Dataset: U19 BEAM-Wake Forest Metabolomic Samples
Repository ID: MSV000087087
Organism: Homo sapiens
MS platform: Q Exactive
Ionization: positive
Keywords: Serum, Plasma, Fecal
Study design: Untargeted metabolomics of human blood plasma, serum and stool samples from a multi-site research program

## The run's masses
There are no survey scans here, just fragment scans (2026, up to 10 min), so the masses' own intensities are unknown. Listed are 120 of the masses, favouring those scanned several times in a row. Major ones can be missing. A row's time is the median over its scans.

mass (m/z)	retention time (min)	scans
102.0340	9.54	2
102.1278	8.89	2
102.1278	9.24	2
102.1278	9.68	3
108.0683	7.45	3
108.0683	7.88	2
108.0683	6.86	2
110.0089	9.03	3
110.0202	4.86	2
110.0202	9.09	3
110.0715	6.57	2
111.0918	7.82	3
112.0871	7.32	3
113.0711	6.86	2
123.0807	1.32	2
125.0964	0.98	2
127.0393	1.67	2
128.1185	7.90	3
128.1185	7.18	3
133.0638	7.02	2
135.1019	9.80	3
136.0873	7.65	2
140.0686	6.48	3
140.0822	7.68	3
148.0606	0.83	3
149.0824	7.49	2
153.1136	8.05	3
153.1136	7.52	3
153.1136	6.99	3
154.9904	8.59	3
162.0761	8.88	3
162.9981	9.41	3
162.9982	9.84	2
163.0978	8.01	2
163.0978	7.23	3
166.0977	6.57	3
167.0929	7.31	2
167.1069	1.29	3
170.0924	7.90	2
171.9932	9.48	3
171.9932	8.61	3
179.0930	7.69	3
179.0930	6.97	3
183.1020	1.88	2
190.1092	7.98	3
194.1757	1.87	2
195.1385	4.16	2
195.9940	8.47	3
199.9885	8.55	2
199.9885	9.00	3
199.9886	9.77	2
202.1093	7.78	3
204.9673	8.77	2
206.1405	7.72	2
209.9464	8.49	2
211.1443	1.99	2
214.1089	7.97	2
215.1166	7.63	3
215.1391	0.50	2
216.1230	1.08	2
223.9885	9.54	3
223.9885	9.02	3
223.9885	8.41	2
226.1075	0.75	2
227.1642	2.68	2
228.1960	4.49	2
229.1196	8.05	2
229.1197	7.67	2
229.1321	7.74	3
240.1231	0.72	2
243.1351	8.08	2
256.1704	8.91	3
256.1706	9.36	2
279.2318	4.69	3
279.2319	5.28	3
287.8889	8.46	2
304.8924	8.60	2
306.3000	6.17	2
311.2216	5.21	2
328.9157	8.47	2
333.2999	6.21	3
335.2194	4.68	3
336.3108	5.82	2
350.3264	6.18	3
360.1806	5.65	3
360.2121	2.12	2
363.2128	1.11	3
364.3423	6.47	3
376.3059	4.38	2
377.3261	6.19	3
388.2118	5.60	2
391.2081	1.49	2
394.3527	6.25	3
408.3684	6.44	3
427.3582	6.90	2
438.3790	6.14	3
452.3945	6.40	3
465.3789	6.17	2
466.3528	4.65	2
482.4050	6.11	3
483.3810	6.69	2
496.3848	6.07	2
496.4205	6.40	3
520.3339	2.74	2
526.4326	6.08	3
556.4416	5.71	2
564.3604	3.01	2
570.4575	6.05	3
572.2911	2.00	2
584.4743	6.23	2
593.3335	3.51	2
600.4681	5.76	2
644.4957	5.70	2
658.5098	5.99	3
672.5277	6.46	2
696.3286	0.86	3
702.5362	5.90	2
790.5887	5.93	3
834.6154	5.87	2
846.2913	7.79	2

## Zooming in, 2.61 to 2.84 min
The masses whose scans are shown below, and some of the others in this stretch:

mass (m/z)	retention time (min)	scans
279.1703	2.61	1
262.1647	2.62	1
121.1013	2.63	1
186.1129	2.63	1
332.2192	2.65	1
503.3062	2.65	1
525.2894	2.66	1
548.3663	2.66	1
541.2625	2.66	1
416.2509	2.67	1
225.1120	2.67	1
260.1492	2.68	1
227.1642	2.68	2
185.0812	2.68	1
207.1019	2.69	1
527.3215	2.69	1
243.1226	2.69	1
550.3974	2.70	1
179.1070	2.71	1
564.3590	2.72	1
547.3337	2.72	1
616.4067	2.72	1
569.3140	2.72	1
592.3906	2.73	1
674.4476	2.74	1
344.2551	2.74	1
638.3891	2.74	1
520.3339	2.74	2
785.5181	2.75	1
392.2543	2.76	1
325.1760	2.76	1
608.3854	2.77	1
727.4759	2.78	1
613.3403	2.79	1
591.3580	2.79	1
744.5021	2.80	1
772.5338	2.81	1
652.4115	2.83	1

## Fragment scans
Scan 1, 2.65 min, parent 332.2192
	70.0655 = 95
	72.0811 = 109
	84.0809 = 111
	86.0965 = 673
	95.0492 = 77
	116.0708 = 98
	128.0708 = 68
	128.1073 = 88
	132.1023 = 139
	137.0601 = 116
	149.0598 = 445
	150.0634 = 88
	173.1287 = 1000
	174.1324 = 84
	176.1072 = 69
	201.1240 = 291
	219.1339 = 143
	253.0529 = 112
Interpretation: Ion formula probably C15H30N3O5+. This scan alone may not settle the call. Confidence 0.66.
Peak formulas, by exact mass:
  m/z 219.1339 C9H19N2O4+
  m/z 201.1240 C9H17N2O3+
  m/z 176.1072 C11H14NO+
  m/z 173.1287 C8H17N2O2+
  m/z 149.0598 C9H9O2+
  m/z 137.0601 C8H9O2+
  m/z 132.1023 C6H14NO2+
  m/z 128.1073 C7H14NO+
  m/z 128.0708 C6H10NO2+
  m/z 116.0708 C5H10NO2+
  m/z 95.0492 C6H7O+
  m/z 86.0965 C5H12N+
  m/z 84.0809 C5H10N+
  m/z 72.0811 C4H10N+
  m/z 70.0655 C4H8N+

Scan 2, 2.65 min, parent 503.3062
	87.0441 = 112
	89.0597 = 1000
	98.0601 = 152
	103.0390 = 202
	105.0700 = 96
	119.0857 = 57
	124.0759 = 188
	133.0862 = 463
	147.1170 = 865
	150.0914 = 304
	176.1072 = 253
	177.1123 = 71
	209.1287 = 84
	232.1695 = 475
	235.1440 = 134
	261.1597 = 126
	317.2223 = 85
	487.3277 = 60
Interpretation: Likely undecaethylene glycol, OCCOCCOCCOCCOCCOCCOCCOCCOCCOCCOCCO (C22H46O12, [M+H]+). Confidence 0.83.
Peak formulas, by exact mass:
  m/z 147.1170 C11H15+
  m/z 133.0862 C6H13O3+ (*CCOCCOCCO)
  m/z 119.0857 C9H11+
  m/z 105.0700 C8H9+
  m/z 103.0390 C4H7O3+
  m/z 89.0597 C4H9O2+ (*CCOCCO)
  m/z 87.0441 C4H7O2+
Candidates for C22H46O12 [M+H]+, with the chance of each:
  undecaethylene glycol, OCCOCCOCCOCCOCCOCCOCCOCCOCCOCCOCCO (0.83)
  other (0.17)

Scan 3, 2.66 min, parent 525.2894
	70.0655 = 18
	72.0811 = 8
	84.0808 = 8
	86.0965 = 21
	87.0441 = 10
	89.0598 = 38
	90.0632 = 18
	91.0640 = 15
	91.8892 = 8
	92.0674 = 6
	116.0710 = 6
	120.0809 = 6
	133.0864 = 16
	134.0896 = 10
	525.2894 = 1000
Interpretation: Appears at about the same time as scan 2, and together they fit one molecule, C22H46O12, as [M+H]+ there and [M+Na]+ here. Without that clue: Low-mass fragments fit 133.0864 C6H13O3+, 120.0809 C8H10N+, 116.0710 C5H10NO2+, 89.0598 C4H9O2+, 87.0441 C4H7O2+, 86.0965 C5H12N+, 84.0808 C5H10N+, 72.0811 C4H10N+, 70.0655 C4H8N+. Possible markers: 133.0864 (polyethylene glycol unit), 89.0598 (polyethylene glycol unit), 86.0965 (leucine or isoleucine immonium).

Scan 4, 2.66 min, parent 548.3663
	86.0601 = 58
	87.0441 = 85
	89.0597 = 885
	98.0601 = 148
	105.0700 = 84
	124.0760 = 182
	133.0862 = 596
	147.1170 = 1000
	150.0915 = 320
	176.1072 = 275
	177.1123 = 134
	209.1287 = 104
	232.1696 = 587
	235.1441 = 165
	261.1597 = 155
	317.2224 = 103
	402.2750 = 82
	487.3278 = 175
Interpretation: Ion formula probably C24H54NO12+. This scan alone may not settle the call. Confidence 0.87.
Peak formulas, by exact mass:
  m/z 232.1696 C15H22NO+
  m/z 176.1072 C11H14NO+
  m/z 150.0915 C9H12NO+
  m/z 147.1170 C11H15+
  m/z 133.0862 C6H13O3+
  m/z 105.0700 C8H9+
  m/z 89.0597 C4H9O2+
  m/z 87.0441 C4H7O2+

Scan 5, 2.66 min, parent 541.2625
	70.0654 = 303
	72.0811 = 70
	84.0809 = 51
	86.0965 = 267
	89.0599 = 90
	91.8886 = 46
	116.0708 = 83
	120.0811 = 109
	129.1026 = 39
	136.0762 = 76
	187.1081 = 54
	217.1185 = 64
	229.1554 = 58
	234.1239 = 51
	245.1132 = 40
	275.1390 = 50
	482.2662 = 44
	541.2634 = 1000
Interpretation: Elutes with scan 2, and together they fit one molecule, C22H46O12, as [M+H]+ there and [M+K]+ here. From this scan alone: Tentative formulas, best first: C23H37N6O9+ 0.09. Low-mass fragments fit 136.0762 C8H10NO+, 129.1026 C6H13N2O+, 120.0811 C8H10N+, 116.0708 C5H10NO2+, 89.0599 C4H9O2+, 86.0965 C5H12N+, 84.0809 C5H10N+, 72.0811 C4H10N+, 70.0654 C4H8N+. Possible markers: 136.0762 (tyrosine immonium), 120.0811 (phenylalanine immonium), 89.0599 (polyethylene glycol unit).

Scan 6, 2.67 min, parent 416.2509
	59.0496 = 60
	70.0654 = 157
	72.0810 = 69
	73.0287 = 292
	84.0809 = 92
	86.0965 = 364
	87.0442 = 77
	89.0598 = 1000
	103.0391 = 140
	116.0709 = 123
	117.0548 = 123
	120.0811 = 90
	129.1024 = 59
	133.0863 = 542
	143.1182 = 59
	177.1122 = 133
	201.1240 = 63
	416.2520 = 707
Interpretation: Tentative formulas, best first: C18H34N5O6+ 0.25. Low-mass fragments fit 143.1182 C7H15N2O+, 133.0863 C6H13O3+, 129.1024 C6H13N2O+, 120.0811 C8H10N+, 117.0548 C5H9O3+, 116.0709 C5H10NO2+, 103.0391 C4H7O3+, 89.0598 C4H9O2+, 87.0442 C4H7O2+, 86.0965 C5H12N+, 84.0809 C5H10N+, 73.0287 C3H5O2+, 72.0810 C4H10N+, 70.0654 C4H8N+, 59.0496 C3H7O+. Possible markers: 133.0863 (polyethylene glycol unit), 89.0598 (polyethylene glycol unit), 86.0965 (leucine or isoleucine immonium).

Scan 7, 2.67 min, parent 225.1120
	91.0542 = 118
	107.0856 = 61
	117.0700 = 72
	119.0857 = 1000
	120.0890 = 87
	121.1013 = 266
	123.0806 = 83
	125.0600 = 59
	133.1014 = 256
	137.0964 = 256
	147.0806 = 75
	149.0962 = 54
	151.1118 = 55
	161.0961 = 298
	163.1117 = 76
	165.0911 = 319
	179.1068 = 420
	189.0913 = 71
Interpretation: Composition C12H17O4+; not identified further. Confidence 1.00.
Peak formulas, by exact mass:
  m/z 189.0913 C12H13O2+ (2 H2O lost)
  m/z 179.1068 C11H15O2+ (CH2O2 lost)
  m/z 165.0911 C10H13O2+ (C2H4O2 lost)
  m/z 163.1117 C11H15O+ (CH2O3 lost)
  m/z 161.0961 C11H13O+ (CH2O2 + H2O lost)
  m/z 151.1118 C10H15O+ (C2H2O3 lost)
  m/z 149.0962 C10H13O+ (C2H4O3 lost)
  m/z 147.0806 C10H11O+ (C2H6O3 lost)
  m/z 137.0964 C9H13O+ (C3H4O3 lost)
  m/z 133.1014 C10H13+ (C2H4O4 lost)
  m/z 125.0600 C7H9O2+
  m/z 123.0806 C8H11O+
  m/z 121.1013 C9H13+
  m/z 119.0857 C9H11+
  m/z 117.0700 C9H9+
  m/z 107.0856 C8H11+
  m/z 91.0542 C7H7+

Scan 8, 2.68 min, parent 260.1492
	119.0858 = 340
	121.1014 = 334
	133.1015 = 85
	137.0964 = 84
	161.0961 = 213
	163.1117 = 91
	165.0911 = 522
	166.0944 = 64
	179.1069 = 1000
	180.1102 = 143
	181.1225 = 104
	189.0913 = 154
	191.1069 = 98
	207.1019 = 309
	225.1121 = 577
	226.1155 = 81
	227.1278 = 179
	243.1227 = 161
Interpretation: Composition C12H22NO5+; not identified further. Confidence 1.00.
Peak formulas, by exact mass:
  m/z 243.1227 C12H19O5+ (NH3 lost)
  m/z 225.1121 C12H17O4+ (H2O + NH3 lost)
  m/z 207.1019 C12H15O3+ (2 H2O + NH3 lost)
  m/z 189.0913 C12H13O2+
  m/z 181.1225 C11H17O2+ (CH5NO3 lost)
  m/z 179.1069 C11H15O2+
  m/z 165.0911 C10H13O2+
  m/z 163.1117 C11H15O+
  m/z 161.0961 C11H13O+
  m/z 137.0964 C9H13O+
  m/z 133.1015 C10H13+
  m/z 121.1014 C9H13+
  m/z 119.0858 C9H11+

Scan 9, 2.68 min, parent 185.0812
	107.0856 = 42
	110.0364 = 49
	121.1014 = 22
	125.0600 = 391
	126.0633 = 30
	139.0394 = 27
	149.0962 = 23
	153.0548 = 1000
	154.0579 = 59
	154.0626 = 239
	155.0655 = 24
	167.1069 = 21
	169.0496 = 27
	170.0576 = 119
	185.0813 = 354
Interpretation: Likely formula C9H12O4 ([M+H]+, ion C9H13O4+). Confidence 0.97.
Peak formulas, by exact mass:
  m/z 185.0813 C9H13O4+ (precursor)
  m/z 170.0576 C8H10O4+•
  m/z 154.0626 C8H10O3+•
  m/z 153.0548 C8H9O3+ (CH4O lost)
  m/z 125.0600 C7H9O2+ (C2H4O2 lost)
  m/z 107.0856 C8H11+ (CH2O4 lost)
Candidates for C9H12O4 [M+H]+, with the chance of each:
  3,4,5-Trimethoxyphenol, COc1cc(O)cc(OC)c1OC (0.28)
  2,4,5-trimethoxyphenol, COc1cc(OC)c(OC)cc1O (0.14)
  2,4,6-Trimethoxyphenol, COc1cc(OC)c(O)c(OC)c1 (0.03)
  other (0.55)

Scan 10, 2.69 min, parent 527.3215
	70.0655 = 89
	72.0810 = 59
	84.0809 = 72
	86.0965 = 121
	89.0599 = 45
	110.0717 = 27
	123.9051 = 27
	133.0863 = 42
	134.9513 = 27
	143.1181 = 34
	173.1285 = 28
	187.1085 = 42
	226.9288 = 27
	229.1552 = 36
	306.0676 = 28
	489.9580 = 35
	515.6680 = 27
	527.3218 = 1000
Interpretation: Low-mass fragments fit 173.1285 C8H17N2O2+, 143.1181 C7H15N2O+, 133.0863 C6H13O3+, 110.0717 C5H8N3+, 89.0599 C4H9O2+, 86.0965 C5H12N+, 84.0809 C5H10N+, 72.0810 C4H10N+, 70.0655 C4H8N+. Possible markers: 133.0863 (polyethylene glycol unit), 110.0717 (histidine immonium), 89.0599 (polyethylene glycol unit).

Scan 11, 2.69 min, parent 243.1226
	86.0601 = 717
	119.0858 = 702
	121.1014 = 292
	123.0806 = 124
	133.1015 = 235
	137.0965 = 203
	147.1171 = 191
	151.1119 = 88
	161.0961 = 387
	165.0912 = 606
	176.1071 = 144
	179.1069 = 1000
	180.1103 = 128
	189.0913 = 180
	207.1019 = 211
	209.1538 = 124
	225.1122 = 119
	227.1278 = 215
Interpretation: Likely formula C12H18O5 ([M+H]+, ion C12H19O5+). Confidence 0.93.
Peak formulas, by exact mass:
  m/z 225.1122 C12H17O4+ (H2O lost)
  m/z 207.1019 C12H15O3+ (2 H2O lost)
  m/z 189.0913 C12H13O2+ (3 H2O lost)
  m/z 179.1069 C11H15O2+ (CH2O2 + H2O lost)
  m/z 165.0912 C10H13O2+ (C2H6O3 lost)
  m/z 161.0961 C11H13O+
  m/z 151.1119 C10H15O+ (C2H4O4 lost)
  m/z 147.1171 C11H15+ (CH4O5 lost)
  m/z 137.0965 C9H13O+
  m/z 133.1015 C10H13+
  m/z 123.0806 C8H11O+
  m/z 121.1014 C9H13+
  m/z 119.0858 C9H11+

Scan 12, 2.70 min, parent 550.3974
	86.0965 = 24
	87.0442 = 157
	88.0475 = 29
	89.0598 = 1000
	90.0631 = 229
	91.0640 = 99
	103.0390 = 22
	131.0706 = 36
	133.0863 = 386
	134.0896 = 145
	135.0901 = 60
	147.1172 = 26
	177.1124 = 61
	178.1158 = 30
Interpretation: Low-mass fragments fit 133.0863 C6H13O3+, 89.0598 C4H9O2+, 87.0442 C4H7O2+. Possible markers: 133.0863 (polyethylene glycol unit), 89.0598 (polyethylene glycol unit).

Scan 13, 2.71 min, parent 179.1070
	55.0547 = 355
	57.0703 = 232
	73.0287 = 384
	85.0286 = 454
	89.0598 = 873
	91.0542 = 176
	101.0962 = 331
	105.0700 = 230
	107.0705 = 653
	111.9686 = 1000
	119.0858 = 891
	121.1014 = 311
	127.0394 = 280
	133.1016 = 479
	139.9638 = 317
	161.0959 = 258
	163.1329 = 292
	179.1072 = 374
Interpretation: Losses from the precursor: H2O to 161.0959, CH2O2 to 133.1016, C2H4O2 to 119.0858. Low-mass fragments fit 161.0959 C11H13O+, 133.1016 C10H13+, 121.1014 C9H13+, 119.0858 C9H11+, 105.0700 C8H9+, 101.0962 C6H13O+, 91.0542 C7H7+, 85.0286 C4H5O2+, 73.0287 C3H5O2+, 57.0703 C4H9+, 55.0547 C4H7+. Possible markers: 91.0542 (benzyl or tropylium).

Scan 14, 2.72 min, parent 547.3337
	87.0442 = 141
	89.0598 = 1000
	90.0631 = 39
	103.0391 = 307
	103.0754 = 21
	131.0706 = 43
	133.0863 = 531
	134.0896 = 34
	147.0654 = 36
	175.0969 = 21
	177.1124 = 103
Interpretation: Likely dodecaethylene glycol, OCCOCCOCCOCCOCCOCCOCCOCCOCCOCCOCCOCCO (C24H50O13, [M+H]+). Confidence 0.82.
Peak formulas, by exact mass:
  m/z 177.1124 C8H17O4+ (*CCOCCOCCOCCO)
  m/z 133.0863 C6H13O3+ (*CCOCCOCCO)
  m/z 131.0706 C6H11O3+
  m/z 103.0391 C4H7O3+
  m/z 89.0598 C4H9O2+ (*CCOCCO)
  m/z 87.0442 C4H7O2+
Candidates for C24H50O13 [M+H]+, with the chance of each:
  dodecaethylene glycol, OCCOCCOCCOCCOCCOCCOCCOCCOCCOCCOCCOCCO (0.82)
  other (0.18)

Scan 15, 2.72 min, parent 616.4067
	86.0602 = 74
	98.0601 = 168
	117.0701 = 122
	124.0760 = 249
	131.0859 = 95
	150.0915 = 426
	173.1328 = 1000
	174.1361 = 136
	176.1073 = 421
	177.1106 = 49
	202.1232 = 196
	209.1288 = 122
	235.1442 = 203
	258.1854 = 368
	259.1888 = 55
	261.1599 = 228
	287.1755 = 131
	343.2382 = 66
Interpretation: Low-mass fragments fit 173.1328 C13H17+, 150.0915 C9H12NO+, 131.0859 C10H11+, 124.0760 C7H10NO+, 117.0701 C9H9+, 98.0601 C5H8NO+, 86.0602 C4H8NO+.

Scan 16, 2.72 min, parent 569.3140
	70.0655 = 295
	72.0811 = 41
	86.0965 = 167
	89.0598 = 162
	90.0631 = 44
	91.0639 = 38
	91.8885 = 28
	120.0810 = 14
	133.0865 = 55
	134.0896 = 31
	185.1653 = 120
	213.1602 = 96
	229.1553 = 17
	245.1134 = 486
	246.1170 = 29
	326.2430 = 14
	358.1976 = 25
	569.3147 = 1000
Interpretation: Elutes with scan 14, and the two masses fit one molecule, C24H50O13, as [M+H]+ there and [M+Na]+ here. Going by this scan only: Low-mass fragments fit 133.0865 C6H13O3+, 89.0598 C4H9O2+, 86.0965 C5H12N+, 72.0811 C4H10N+, 70.0655 C4H8N+. Possible markers: 89.0598 (polyethylene glycol unit), 86.0965 (leucine or isoleucine immonium), 70.0655 (proline immonium).

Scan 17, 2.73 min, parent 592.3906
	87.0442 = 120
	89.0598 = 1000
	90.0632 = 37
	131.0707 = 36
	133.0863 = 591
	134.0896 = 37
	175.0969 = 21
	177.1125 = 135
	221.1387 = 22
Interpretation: Likely formula C26H54O13 ([M+NH4]+, ion C26H58NO13+). Confidence 0.77.
Peak formulas, by exact mass:
  m/z 177.1125 C8H17O4+
  m/z 133.0863 C6H13O3+
  m/z 89.0598 C4H9O2+
  m/z 87.0442 C4H7O2+
Candidates for C26H54O13 [M+NH4]+, with the chance of each:
  CCOCCOCCOCCOCCOCCOCCOCCOCCOCCOCCOCCOCCO (0.43)
  OCCOCCOCCOCCOCCOCCCCOCCOCCOCCOCCOCCOCCO (0.05)
  other (0.52)

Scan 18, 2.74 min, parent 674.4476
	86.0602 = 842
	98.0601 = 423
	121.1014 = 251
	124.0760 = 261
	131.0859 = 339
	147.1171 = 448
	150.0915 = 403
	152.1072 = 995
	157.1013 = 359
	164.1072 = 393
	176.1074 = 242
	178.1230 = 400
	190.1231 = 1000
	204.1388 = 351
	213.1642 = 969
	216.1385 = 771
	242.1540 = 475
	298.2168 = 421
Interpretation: Tentative formulas, best first: C35H64NO11+ 0.80. If C35H64NO11+: peaks explained: 298.2168 C20H28NO+, 242.1540 C16H20NO+, 216.1385 C14H18NO+, 213.1642 C16H21+, 204.1388 C13H18NO+, 190.1231 C12H16NO+, 178.1230 C11H16NO+, 176.1074 C11H14NO+, 164.1072 C10H14NO+, 157.1013 C12H13+, 152.1072 C9H14NO+, 150.0915 C9H12NO+, 147.1171 C11H15+, 131.0859 C10H11+, 121.1014 C9H13+.

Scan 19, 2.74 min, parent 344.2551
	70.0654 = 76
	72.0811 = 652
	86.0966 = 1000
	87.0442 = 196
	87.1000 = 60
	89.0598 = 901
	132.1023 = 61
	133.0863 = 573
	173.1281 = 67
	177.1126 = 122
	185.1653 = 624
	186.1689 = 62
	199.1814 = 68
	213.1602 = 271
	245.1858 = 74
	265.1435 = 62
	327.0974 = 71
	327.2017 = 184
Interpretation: Likely formula C17H33N3O4 ([M+H]+, ion C17H34N3O4+). Confidence 0.96.
Peak formulas, by exact mass:
  m/z 245.1858 C12H25N2O3+ (C5H9NO lost)
  m/z 213.1602 C11H21N2O2+
  m/z 199.1814 C11H23N2O+
  m/z 185.1653 C10H21N2O+
  m/z 173.1281 C8H17N2O2+
  m/z 132.1023 C6H14NO2+
  m/z 87.0442 C4H7O2+
  m/z 86.0966 C5H12N+
  m/z 72.0811 C4H10N+
  m/z 70.0654 C4H8N+

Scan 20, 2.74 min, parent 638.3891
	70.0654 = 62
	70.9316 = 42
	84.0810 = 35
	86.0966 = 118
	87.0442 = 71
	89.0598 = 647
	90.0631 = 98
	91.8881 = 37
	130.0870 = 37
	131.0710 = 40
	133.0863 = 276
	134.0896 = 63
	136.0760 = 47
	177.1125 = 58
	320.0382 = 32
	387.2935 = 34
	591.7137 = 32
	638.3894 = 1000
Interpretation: Tentative formulas, best first: C34H56NO10+ 0.18. Low-mass fragments fit 136.0760 C8H10NO+, 133.0863 C6H13O3+, 89.0598 C4H9O2+, 87.0442 C4H7O2+, 86.0966 C5H12N+, 84.0810 C5H10N+, 70.0654 C4H8N+. Possible markers: 133.0863 (polyethylene glycol unit), 89.0598 (polyethylene glycol unit), 86.0966 (leucine or isoleucine immonium).

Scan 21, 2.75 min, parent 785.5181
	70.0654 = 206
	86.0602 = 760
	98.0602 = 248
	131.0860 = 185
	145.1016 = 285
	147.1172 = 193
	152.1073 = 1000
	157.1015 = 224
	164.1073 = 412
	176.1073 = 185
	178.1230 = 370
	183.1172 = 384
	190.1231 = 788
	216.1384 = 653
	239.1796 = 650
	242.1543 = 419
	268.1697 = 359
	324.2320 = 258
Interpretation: Low-mass fragments fit 164.1073 C10H14NO+, 157.1015 C12H13+, 152.1073 C9H14NO+, 147.1172 C11H15+, 145.1016 C11H13+, 131.0860 C10H11+, 98.0602 C5H8NO+, 86.0602 C4H8NO+, 70.0654 C4H8N+. Possible markers: 70.0654 (proline immonium).

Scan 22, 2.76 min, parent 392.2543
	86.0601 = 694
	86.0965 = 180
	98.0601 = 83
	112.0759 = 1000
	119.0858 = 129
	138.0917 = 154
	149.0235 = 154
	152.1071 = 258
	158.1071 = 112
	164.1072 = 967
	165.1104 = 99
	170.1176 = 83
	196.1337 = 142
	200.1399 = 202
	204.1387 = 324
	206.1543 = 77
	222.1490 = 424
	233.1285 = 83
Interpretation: Ion formula probably C21H34N3O4+. Confidence 0.59.
Peak formulas, by exact mass:
  m/z 233.1285 C13H17N2O2+
  m/z 222.1490 C13H20NO2+
  m/z 206.1543 C13H20NO+
  m/z 204.1387 C13H18NO+
  m/z 200.1399 C9H18N3O2+
  m/z 196.1337 C11H18NO2+
  m/z 170.1176 C9H16NO2+
  m/z 164.1072 C10H14NO+
  m/z 152.1071 C9H14NO+
  m/z 149.0235 C8H5O3+
  m/z 138.0917 C8H12NO+
  m/z 119.0858 C9H11+
  m/z 112.0759 C6H10NO+
  m/z 98.0601 C5H8NO+
  m/z 86.0965 C5H12N+
  m/z 86.0601 C4H8NO+

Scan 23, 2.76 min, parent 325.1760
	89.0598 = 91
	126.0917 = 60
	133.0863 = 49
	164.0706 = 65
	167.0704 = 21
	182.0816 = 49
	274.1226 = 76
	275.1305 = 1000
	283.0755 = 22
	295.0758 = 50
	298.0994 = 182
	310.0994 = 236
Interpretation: Ion formula probably C16H25N2O5+. This ion alone may not settle the call.

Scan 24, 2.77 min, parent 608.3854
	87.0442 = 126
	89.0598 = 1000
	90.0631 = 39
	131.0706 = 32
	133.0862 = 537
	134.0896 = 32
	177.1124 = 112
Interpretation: Tentative: HO-PEG13-OH (C26H54O14, [M+NH4]+), OCCOCCOCCOCCOCCOCCOCCOCCOCCOCCOCCOCCOCCO, or a close isomer.
Peak formulas, by exact mass:
  m/z 177.1124 C8H17O4+
  m/z 133.0862 C6H13O3+
  m/z 89.0598 C4H9O2+
  m/z 87.0442 C4H7O2+

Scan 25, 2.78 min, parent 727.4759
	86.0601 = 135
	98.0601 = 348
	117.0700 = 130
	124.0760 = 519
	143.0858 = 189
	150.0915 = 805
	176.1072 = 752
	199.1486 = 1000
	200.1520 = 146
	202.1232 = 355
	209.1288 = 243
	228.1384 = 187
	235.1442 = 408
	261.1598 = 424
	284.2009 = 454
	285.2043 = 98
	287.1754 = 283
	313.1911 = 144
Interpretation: Low-mass fragments fit 150.0915 C9H12NO+, 143.0858 C11H11+, 124.0760 C7H10NO+, 117.0700 C9H9+, 98.0601 C5H8NO+, 86.0601 C4H8NO+.

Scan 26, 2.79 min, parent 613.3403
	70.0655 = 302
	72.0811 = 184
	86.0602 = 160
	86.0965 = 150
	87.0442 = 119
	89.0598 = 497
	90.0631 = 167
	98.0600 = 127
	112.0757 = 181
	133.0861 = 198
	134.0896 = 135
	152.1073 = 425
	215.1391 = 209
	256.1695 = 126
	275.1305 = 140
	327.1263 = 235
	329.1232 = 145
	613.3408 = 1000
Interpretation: Comes out with scan 24, and the two masses fit one molecule, C26H54O14, as [M+NH4]+ there and [M+Na]+ here. From this scan alone: Low-mass fragments fit 152.1073 C9H14NO+, 133.0861 C6H13O3+, 112.0757 C6H10NO+, 98.0600 C5H8NO+, 89.0598 C4H9O2+, 87.0442 C4H7O2+, 86.0965 C5H12N+, 86.0602 C4H8NO+, 72.0811 C4H10N+, 70.0655 C4H8N+. Possible markers: 133.0861 (polyethylene glycol unit), 89.0598 (polyethylene glycol unit), 86.0965 (leucine or isoleucine immonium).

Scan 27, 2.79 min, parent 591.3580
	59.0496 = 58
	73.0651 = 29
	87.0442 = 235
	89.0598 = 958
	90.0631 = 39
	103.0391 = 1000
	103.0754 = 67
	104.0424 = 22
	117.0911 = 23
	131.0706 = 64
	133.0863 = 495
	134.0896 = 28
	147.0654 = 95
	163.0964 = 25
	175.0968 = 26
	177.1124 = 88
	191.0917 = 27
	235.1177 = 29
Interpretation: Comes out with scan 24, and together they fit one molecule, C26H54O14, as [M+NH4]+ there and [M+H]+ here. [M+H]+ of C26H54O14; best candidate, uncertain: HO-PEG13-OH, OCCOCCOCCOCCOCCOCCOCCOCCOCCOCCOCCOCCOCCO. Confidence 0.68. Likely class: Organooxygen compounds.
Peak formulas, by exact mass:
  m/z 177.1124 C8H17O4+
  m/z 147.0654 C6H11O4+
  m/z 133.0863 C6H13O3+
  m/z 131.0706 C6H11O3+
  m/z 103.0754 C5H11O2+
  m/z 103.0391 C4H7O3+
  m/z 89.0598 C4H9O2+
  m/z 87.0442 C4H7O2+
  m/z 59.0496 C3H7O+
Candidates for C26H54O14 [M+H]+, with the chance of each:
  HO-PEG13-OH, OCCOCCOCCOCCOCCOCCOCCOCCOCCOCCOCCOCCOCCO (0.68)
  other (0.32)

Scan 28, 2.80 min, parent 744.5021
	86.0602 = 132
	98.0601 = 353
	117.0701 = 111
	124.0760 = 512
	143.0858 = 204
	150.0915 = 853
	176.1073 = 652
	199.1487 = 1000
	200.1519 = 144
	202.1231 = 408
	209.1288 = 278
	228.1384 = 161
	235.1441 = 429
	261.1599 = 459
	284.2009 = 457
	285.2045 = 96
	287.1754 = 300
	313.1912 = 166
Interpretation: Low-mass fragments fit 150.0915 C9H12NO+, 143.0858 C11H11+, 124.0760 C7H10NO+, 117.0701 C9H9+, 98.0601 C5H8NO+, 86.0602 C4H8NO+.

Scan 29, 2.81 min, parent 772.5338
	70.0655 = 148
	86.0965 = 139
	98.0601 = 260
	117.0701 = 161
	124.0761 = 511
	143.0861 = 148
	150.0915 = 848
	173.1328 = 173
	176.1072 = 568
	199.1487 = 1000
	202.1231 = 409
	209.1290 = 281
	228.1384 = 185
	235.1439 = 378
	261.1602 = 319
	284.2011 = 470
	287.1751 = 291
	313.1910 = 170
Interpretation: Low-mass fragments fit 173.1328 C13H17+, 150.0915 C9H12NO+, 143.0861 C11H11+, 124.0761 C7H10NO+, 117.0701 C9H9+, 98.0601 C5H8NO+, 86.0965 C5H12N+, 70.0655 C4H8N+.

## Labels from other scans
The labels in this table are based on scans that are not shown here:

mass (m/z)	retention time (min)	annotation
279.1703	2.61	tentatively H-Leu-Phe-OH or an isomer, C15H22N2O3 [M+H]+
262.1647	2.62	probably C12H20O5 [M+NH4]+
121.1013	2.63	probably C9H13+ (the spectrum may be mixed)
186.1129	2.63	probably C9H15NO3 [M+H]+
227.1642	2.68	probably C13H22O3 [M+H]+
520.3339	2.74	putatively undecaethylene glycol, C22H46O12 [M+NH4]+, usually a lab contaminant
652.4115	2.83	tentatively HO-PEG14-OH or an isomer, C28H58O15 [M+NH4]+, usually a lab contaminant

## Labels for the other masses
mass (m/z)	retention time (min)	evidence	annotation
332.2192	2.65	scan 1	tentatively C15H30N3O5+
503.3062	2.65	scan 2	likely undecaethylene glycol, C22H46O12 [M+H]+, usually a lab contaminant
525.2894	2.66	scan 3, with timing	probably [M+Na]+ of the molecule that gives 503.3062 (likely undecaethylene glycol), usually a lab contaminant
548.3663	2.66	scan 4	tentatively C24H54NO12+
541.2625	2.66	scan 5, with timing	probably [M+K]+ of the molecule that gives 503.3062 (likely undecaethylene glycol), usually a lab contaminant
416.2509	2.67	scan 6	no label
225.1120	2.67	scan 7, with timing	probably [M+H-H2O]+ of the molecule that gives 243.1226 (C12H18O5)
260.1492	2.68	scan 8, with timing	probably [M+NH4]+ of the molecule that gives 243.1226 (C12H18O5)
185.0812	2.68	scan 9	probably C9H12O4 [M+H]+
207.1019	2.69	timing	probably [M+H-2H2O]+ of the molecule that gives 243.1226 (C12H18O5)
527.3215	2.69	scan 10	no label
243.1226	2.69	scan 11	probably C12H18O5 [M+H]+
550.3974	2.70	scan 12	no label
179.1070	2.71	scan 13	no label
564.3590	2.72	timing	probably [M+NH4]+ of the molecule that gives 547.3337 (likely dodecaethylene glycol), usually a lab contaminant
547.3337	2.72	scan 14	likely dodecaethylene glycol, C24H50O13 [M+H]+, usually a lab contaminant
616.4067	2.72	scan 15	no label
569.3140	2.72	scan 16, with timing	probably [M+Na]+ of the molecule that gives 547.3337 (likely dodecaethylene glycol), usually a lab contaminant
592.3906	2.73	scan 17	probably C26H54O13 [M+NH4]+
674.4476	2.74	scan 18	no label
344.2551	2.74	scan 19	probably C17H33N3O4 [M+H]+
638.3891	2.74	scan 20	no label
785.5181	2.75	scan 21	no label
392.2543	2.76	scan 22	tentatively C21H34N3O4+
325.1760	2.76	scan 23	tentatively C16H25N2O5+
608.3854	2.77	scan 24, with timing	probably [M+NH4]+ of the molecule that gives 591.3580 (tentatively HO-PEG13-OH), usually a lab contaminant
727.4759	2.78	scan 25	no label
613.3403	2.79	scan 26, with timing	probably [M+Na]+ of the molecule that gives 591.3580 (tentatively HO-PEG13-OH), usually a lab contaminant
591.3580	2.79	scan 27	tentatively HO-PEG13-OH, C26H54O14 [M+H]+, usually a lab contaminant
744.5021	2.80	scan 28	no label
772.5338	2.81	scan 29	no label

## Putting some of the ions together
- At 2.65 min, 3 masses probably come from one molecule, likely undecaethylene glycol (C22H46O12), usually a lab contaminant: 503.3062 [M+H]+, 525.2894 [M+Na]+ and 541.2625 [M+K]+.
- At 2.69 min, 4 masses probably come from one molecule, C12H18O5: 243.1226 [M+H]+, 260.1492 [M+NH4]+, 225.1120 [M+H-H2O]+ and 207.1019 [M+H-2H2O]+.
- At 2.72 min, 3 masses probably come from one molecule, likely dodecaethylene glycol (C24H50O13), usually a lab contaminant: 547.3337 [M+H]+, 569.3140 [M+Na]+ and 564.3590 [M+NH4]+.
- At 2.79 min, 3 masses probably come from one molecule, tentatively HO-PEG13-OH (C26H54O14), usually a lab contaminant: 591.3580 [M+H]+, 613.3403 [M+Na]+ and 608.3854 [M+NH4]+.